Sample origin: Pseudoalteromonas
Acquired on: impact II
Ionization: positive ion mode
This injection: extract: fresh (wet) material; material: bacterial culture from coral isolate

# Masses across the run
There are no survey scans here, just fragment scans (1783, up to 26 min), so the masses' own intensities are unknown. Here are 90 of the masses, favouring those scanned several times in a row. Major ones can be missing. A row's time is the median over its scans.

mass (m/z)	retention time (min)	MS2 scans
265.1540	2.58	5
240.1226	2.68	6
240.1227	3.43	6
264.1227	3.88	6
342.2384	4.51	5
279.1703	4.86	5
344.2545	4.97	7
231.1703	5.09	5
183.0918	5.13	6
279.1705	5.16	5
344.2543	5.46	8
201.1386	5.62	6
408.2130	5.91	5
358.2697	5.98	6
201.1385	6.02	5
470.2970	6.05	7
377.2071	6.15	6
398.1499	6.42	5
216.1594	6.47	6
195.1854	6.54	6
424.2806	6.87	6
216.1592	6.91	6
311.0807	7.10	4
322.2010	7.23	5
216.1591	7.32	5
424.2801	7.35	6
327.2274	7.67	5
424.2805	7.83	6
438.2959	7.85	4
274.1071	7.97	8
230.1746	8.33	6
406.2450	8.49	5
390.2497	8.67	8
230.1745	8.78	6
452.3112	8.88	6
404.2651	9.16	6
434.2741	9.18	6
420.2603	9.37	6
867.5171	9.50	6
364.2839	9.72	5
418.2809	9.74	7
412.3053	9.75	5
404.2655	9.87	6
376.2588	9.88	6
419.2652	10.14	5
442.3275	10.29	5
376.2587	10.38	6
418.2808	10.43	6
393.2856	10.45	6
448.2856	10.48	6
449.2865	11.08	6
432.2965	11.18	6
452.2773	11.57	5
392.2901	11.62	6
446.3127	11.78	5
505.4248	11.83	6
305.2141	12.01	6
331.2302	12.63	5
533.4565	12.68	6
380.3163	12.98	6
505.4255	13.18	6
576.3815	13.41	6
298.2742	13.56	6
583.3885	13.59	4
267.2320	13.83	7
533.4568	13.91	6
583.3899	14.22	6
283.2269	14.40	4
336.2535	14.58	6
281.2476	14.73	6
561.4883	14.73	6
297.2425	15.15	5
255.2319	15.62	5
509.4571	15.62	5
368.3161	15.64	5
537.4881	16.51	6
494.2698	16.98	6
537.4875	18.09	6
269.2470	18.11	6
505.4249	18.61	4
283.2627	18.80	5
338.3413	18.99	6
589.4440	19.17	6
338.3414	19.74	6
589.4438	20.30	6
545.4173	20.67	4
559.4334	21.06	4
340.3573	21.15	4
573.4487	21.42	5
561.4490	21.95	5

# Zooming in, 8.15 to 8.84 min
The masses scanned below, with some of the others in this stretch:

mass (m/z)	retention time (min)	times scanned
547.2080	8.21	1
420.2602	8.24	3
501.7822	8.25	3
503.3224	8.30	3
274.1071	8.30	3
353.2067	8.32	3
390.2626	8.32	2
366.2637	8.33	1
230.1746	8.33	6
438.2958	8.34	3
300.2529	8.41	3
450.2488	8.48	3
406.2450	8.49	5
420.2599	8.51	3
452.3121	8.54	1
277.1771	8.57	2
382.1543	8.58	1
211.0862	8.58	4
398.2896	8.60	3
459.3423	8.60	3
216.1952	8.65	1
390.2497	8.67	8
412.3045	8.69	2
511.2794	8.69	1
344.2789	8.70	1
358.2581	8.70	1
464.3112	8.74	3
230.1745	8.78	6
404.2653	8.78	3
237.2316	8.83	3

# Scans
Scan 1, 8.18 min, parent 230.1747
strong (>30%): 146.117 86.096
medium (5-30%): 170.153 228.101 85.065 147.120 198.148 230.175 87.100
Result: Likely formula C12H23NO3 ([M+H]+, ion C12H24NO3+). (p = 0.99). Likely class: Carboxylic acids and derivatives.
Peak assignments: 85.065 = C5H9O+; 86.096 = C5H12N+; 146.117 = C7H16NO2+; 170.153 = C10H20NO+; 230.175 = precursor
Candidates for C12H23NO3 [M+H]+, with the chance of each: methyl 4-methyl-2-(pentanoylamino)pentanoate, CCCCC(=O)NC(CC(C)C)C(=O)OC: 0.10; not listed: 0.90

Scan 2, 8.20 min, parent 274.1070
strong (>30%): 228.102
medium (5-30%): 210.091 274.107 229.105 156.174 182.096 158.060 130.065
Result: The ion is C15H16NO4+. (p = 0.94).
Peak assignments: 130.065 = C9H8N+; 158.060 = C10H8NO+; 182.096 = C13H12N+; 210.091 = C14H12NO+; 228.102 = C14H14NO2+; 274.107 = precursor

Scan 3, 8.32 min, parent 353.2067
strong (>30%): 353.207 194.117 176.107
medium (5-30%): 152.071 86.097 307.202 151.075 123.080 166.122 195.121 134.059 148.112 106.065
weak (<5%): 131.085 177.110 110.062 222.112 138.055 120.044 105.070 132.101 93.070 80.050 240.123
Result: Likely formula C18H28N2O5 ([M+H]+, ion C18H29N2O5+). (p = 0.80). Likely class: Carboxylic acids and derivatives.
Peak assignments: 80.050 = C5H6N+; 86.097 = C5H12N+; 93.070 = C7H9+; 105.070 = C8H9+; 106.065 = C7H8N+; 120.044 = C7H6NO+; 123.080 = C8H11O+; 131.085 = C10H11+; 134.059 = C8H8NO+; 138.055 = C7H8NO2+; 148.112 = C10H14N+; 151.075 = C9H11O2+; 152.071 = C8H10NO2+; 166.122 = C10H16NO+; 176.107 = C11H14NO+; 194.117 = C11H16NO2+; 222.112 = C12H16NO3+; 240.123 = C12H18NO4+; 307.202 = C17H27N2O3+; 353.207 = precursor

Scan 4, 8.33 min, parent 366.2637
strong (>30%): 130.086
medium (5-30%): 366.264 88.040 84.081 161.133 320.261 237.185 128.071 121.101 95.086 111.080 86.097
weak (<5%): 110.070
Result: Likely formula C21H35NO4 ([M+H]+, ion C21H36NO4+). (p = 0.85).
Peak assignments: 84.081 = C5H10N+; 86.097 = C5H12N+; 88.040 = C3H6NO2+; 95.086 = C7H11+; 111.080 = C7H11O+; 121.101 = C9H13+; 128.071 = C6H10NO2+; 130.086 = C6H12NO2+; 161.133 = C12H17+; 237.185 = C15H25O2+; 366.264 = precursor

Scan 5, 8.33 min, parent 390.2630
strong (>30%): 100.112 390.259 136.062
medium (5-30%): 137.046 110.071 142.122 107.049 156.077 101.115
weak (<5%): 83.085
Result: Small ions: 156.077 C6H10N3O2+, 137.046 C5H5N4O+, 136.062 C5H6N5+, 110.071 C5H8N3+, 107.049 C7H7O+, 100.112 C6H14N+.

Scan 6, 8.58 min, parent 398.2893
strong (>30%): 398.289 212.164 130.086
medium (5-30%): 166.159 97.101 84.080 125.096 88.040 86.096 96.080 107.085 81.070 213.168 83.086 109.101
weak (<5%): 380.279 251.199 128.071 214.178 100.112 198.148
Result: Likely formula C22H39NO5 ([M+H]+, ion C22H40NO5+). (p = 0.71).
Peak assignments: 81.070 = C6H9+; 83.086 = C6H11+; 84.080 = C5H10N+; 86.096 = C5H12N+; 88.040 = C3H6NO2+; 96.080 = C6H10N+; 97.101 = C7H13+; 100.112 = C6H14N+; 107.085 = C8H11+; 109.101 = C8H13+; 125.096 = C8H13O+; 128.071 = C6H10NO2+; 130.086 = C6H12NO2+; 166.159 = C11H20N+; 198.148 = C11H20NO2+; 212.164 = C12H22NO2+; 380.279 = C22H38NO4+; 398.289 = precursor

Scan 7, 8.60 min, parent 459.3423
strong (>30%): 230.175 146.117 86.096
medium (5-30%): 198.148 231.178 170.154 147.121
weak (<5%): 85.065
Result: The ion is C24H47N2O6+. (p = 1.00). Likely class: Carboxylic acids and derivatives.
Peak assignments: 85.065 = C5H9O+; 86.096 = C5H12N+; 146.117 = C7H16NO2+; 170.154 = C10H20NO+; 198.148 = C11H20NO2+; 230.175 = C12H24NO3+

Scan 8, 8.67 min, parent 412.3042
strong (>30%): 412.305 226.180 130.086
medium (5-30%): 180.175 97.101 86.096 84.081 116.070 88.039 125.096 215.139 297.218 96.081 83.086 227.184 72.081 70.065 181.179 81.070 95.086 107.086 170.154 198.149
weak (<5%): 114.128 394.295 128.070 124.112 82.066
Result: Ranked ion formulas (unconfirmed): C23H42NO5+ 0.78. If right, neutral C23H41NO5, [M+H]+. Assuming C23H42NO5+: assigned product ions: 394.295 C23H40NO4+, 226.180 C13H24NO2+, 198.149 C11H20NO2+, 180.175 C12H22N+, 170.154 C10H20NO+, 130.086 C6H12NO2+, 128.070 C6H10NO2+, 125.096 C8H13O+, 124.112 C8H14N+, 116.070 C5H10NO2+, 114.128 C7H16N+, 107.086 C8H11+, 97.101 C7H13+, 96.081 C6H10N+, 95.086 C7H11+, 88.039 C3H6NO2+, 86.096 C5H12N+, 84.081 C5H10N+, 83.086 C6H11+, 82.066 C5H8N+, 81.070 C6H9+, 72.081 C4H10N+, 70.065 C4H8N+.

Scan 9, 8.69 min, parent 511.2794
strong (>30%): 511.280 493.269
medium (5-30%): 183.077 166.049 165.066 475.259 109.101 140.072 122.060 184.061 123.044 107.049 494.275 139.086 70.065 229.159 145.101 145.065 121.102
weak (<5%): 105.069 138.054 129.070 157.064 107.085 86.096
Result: Likely formula C29H38N2O6 ([M+H]+, ion C29H39N2O6+). (p = 0.95).
Peak assignments: 70.065 = C4H8N+; 86.096 = C5H12N+; 105.069 = C8H9+; 107.049 = C7H7O+; 107.085 = C8H11+; 109.101 = C8H13+; 122.060 = C7H8NO+; 123.044 = C7H7O2+; 129.070 = C10H9+; 138.054 = C7H8NO2+; 139.086 = C7H11N2O+; 140.072 = C7H10NO2+; 145.065 = C10H9O+; 145.101 = C11H13+; 157.064 = C11H9O+; 165.066 = C8H9N2O2+; 166.049 = C8H8NO3+; 183.077 = C8H11N2O3+; 184.061 = C8H10NO4+; 229.159 = C16H21O+; 475.259 = C29H35N2O4+; 493.269 = C29H37N2O5+; 511.280 = precursor

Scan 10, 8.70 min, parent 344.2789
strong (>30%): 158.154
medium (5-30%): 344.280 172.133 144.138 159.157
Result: Ranked ion formulas (unconfirmed): C19H38NO4+ 0.88. Assuming C19H38NO4+: assigned ions: 172.133 C9H18NO2+, 158.154 C9H20NO+, 144.138 C8H18NO+.

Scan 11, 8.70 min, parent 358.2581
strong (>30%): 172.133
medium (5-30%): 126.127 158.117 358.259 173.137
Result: Ranked ion formulas (unconfirmed): C19H36NO5+ 0.64. If right, neutral C19H35NO5, [M+H]+. Assuming C19H36NO5+: peaks explained: 172.133 C9H18NO2+, 158.117 C8H16NO2+, 126.127 C8H16N+.

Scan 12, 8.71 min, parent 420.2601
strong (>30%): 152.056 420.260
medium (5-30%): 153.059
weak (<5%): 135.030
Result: Likely formula C21H33N5O4 ([M+H]+, ion C21H34N5O4+). (p = 0.92). Likely class: Imidazopyrimidines.
Peak assignments: 135.030 = C5H3N4O+; 152.056 = C5H6N5O+; 420.260 = precursor
Candidates for C21H33N5O4 [M+H]+, with the chance of each: O=C(O)CCCCCCCCCCCCCCC(=O)Nc1nc2[nH]cnc2c(=O)[nH]1 (in silico): 0.23; not listed: 0.77

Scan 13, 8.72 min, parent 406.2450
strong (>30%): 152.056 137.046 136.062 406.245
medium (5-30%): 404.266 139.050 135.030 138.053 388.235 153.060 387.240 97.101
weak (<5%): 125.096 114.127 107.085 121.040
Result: Likely formula C20H31N5O4 ([M+H]+, ion C20H32N5O4+). (p = 0.92).
Peak assignments: 97.101 = C7H13+; 107.085 = C8H11+; 114.127 = C7H16N+; 121.040 = C6H5N2O+; 125.096 = C8H13O+; 135.030 = C5H3N4O+; 136.062 = C5H6N5+; 137.046 = C5H5N4O+; 152.056 = C5H6N5O+; 388.235 = C20H30N5O3+; 406.245 = precursor
Candidates for C20H31N5O4 [M+H]+, with the chance of each: O=C(O)CCCCCCCCCCCCCC(=O)Nc1nc2[nH]cnc2c(=O)[nH]1 (in silico): 0.22; not listed: 0.78

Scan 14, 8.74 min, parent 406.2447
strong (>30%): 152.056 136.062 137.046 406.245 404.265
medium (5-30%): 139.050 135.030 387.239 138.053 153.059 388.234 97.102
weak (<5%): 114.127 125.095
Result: Likely formula C20H31N5O4 ([M+H]+, ion C20H32N5O4+). (p = 0.92).
Peak assignments: 97.102 = C7H13+; 125.095 = C8H13O+; 135.030 = C5H3N4O+; 136.062 = C5H6N5+; 137.046 = C5H5N4O+; 152.056 = C5H6N5O+; 388.234 = C20H30N5O3+; 406.245 = precursor
Candidates for C20H31N5O4 [M+H]+, with the chance of each: O=C(O)CCCCCCCCCCCCCC(=O)Nc1nc2[nH]cnc2c(=O)[nH]1 (in silico): 0.22; not listed: 0.78

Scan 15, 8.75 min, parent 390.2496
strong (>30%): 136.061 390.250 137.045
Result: Unassigned.

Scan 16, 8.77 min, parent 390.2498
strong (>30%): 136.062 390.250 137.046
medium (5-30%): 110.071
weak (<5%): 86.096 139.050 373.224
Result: Level 4: C20H31N5O3 | [M+H]+.
Peak assignments: 86.096 = C5H12N+; 110.071 = C5H8N3+; 136.062 = C5H6N5+; 137.046 = C5H5N4O+; 373.224 = C20H29N4O3+; 390.250 = precursor

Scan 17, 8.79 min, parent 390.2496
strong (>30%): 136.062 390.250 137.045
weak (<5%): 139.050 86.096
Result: Small ions: 136.062 C5H6N5+. Ranked ion formulas (unconfirmed): C20H32N5O3+ 0.23.

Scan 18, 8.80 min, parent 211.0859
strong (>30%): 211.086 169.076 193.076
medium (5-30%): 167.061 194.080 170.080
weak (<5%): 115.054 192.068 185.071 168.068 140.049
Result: 1-acetyl beta carboline, C13H10N2O, [M+H]+, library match (level 2). SMILES CC(=O)c1nccc2c1[nH]c1ccccc12.
Peak assignments: 167.061 = C11H7N2+; 169.076 = C11H9N2+; 185.071 = C11H9N2O+; 193.076 = C13H9N2+; 211.086 = precursor

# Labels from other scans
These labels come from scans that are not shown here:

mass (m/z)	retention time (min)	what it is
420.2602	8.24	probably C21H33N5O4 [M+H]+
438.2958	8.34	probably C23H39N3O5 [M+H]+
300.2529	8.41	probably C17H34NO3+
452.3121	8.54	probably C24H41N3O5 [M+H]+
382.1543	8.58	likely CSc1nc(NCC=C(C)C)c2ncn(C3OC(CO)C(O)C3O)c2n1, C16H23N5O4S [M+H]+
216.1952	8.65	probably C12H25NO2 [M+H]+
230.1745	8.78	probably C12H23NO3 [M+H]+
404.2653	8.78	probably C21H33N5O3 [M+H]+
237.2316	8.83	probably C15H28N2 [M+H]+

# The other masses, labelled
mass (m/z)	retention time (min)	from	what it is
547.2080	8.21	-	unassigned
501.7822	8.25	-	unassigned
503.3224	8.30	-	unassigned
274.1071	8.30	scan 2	C15H16NO4+
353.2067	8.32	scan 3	probably C18H28N2O5 [M+H]+
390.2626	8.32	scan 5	unassigned
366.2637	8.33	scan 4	probably C21H35NO4 [M+H]+
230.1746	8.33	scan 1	probably C12H23NO3 [M+H]+
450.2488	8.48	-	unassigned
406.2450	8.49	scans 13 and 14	probably C20H31N5O4 [M+H]+
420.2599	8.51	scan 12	probably C21H33N5O4 [M+H]+
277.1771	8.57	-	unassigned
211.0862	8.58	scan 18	putatively 1-acetyl beta carboline, C13H10N2O [M+H]+
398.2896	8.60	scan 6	probably C22H39NO5 [M+H]+
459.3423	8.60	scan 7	C24H47N2O6+
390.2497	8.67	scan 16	probably C20H31N5O3 [M+H]+
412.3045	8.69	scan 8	unassigned
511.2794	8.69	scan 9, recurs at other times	probably C29H38N2O6 [M+H]+ (perhaps background, or a peak's tail)
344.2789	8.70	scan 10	unassigned
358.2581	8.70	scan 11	unassigned
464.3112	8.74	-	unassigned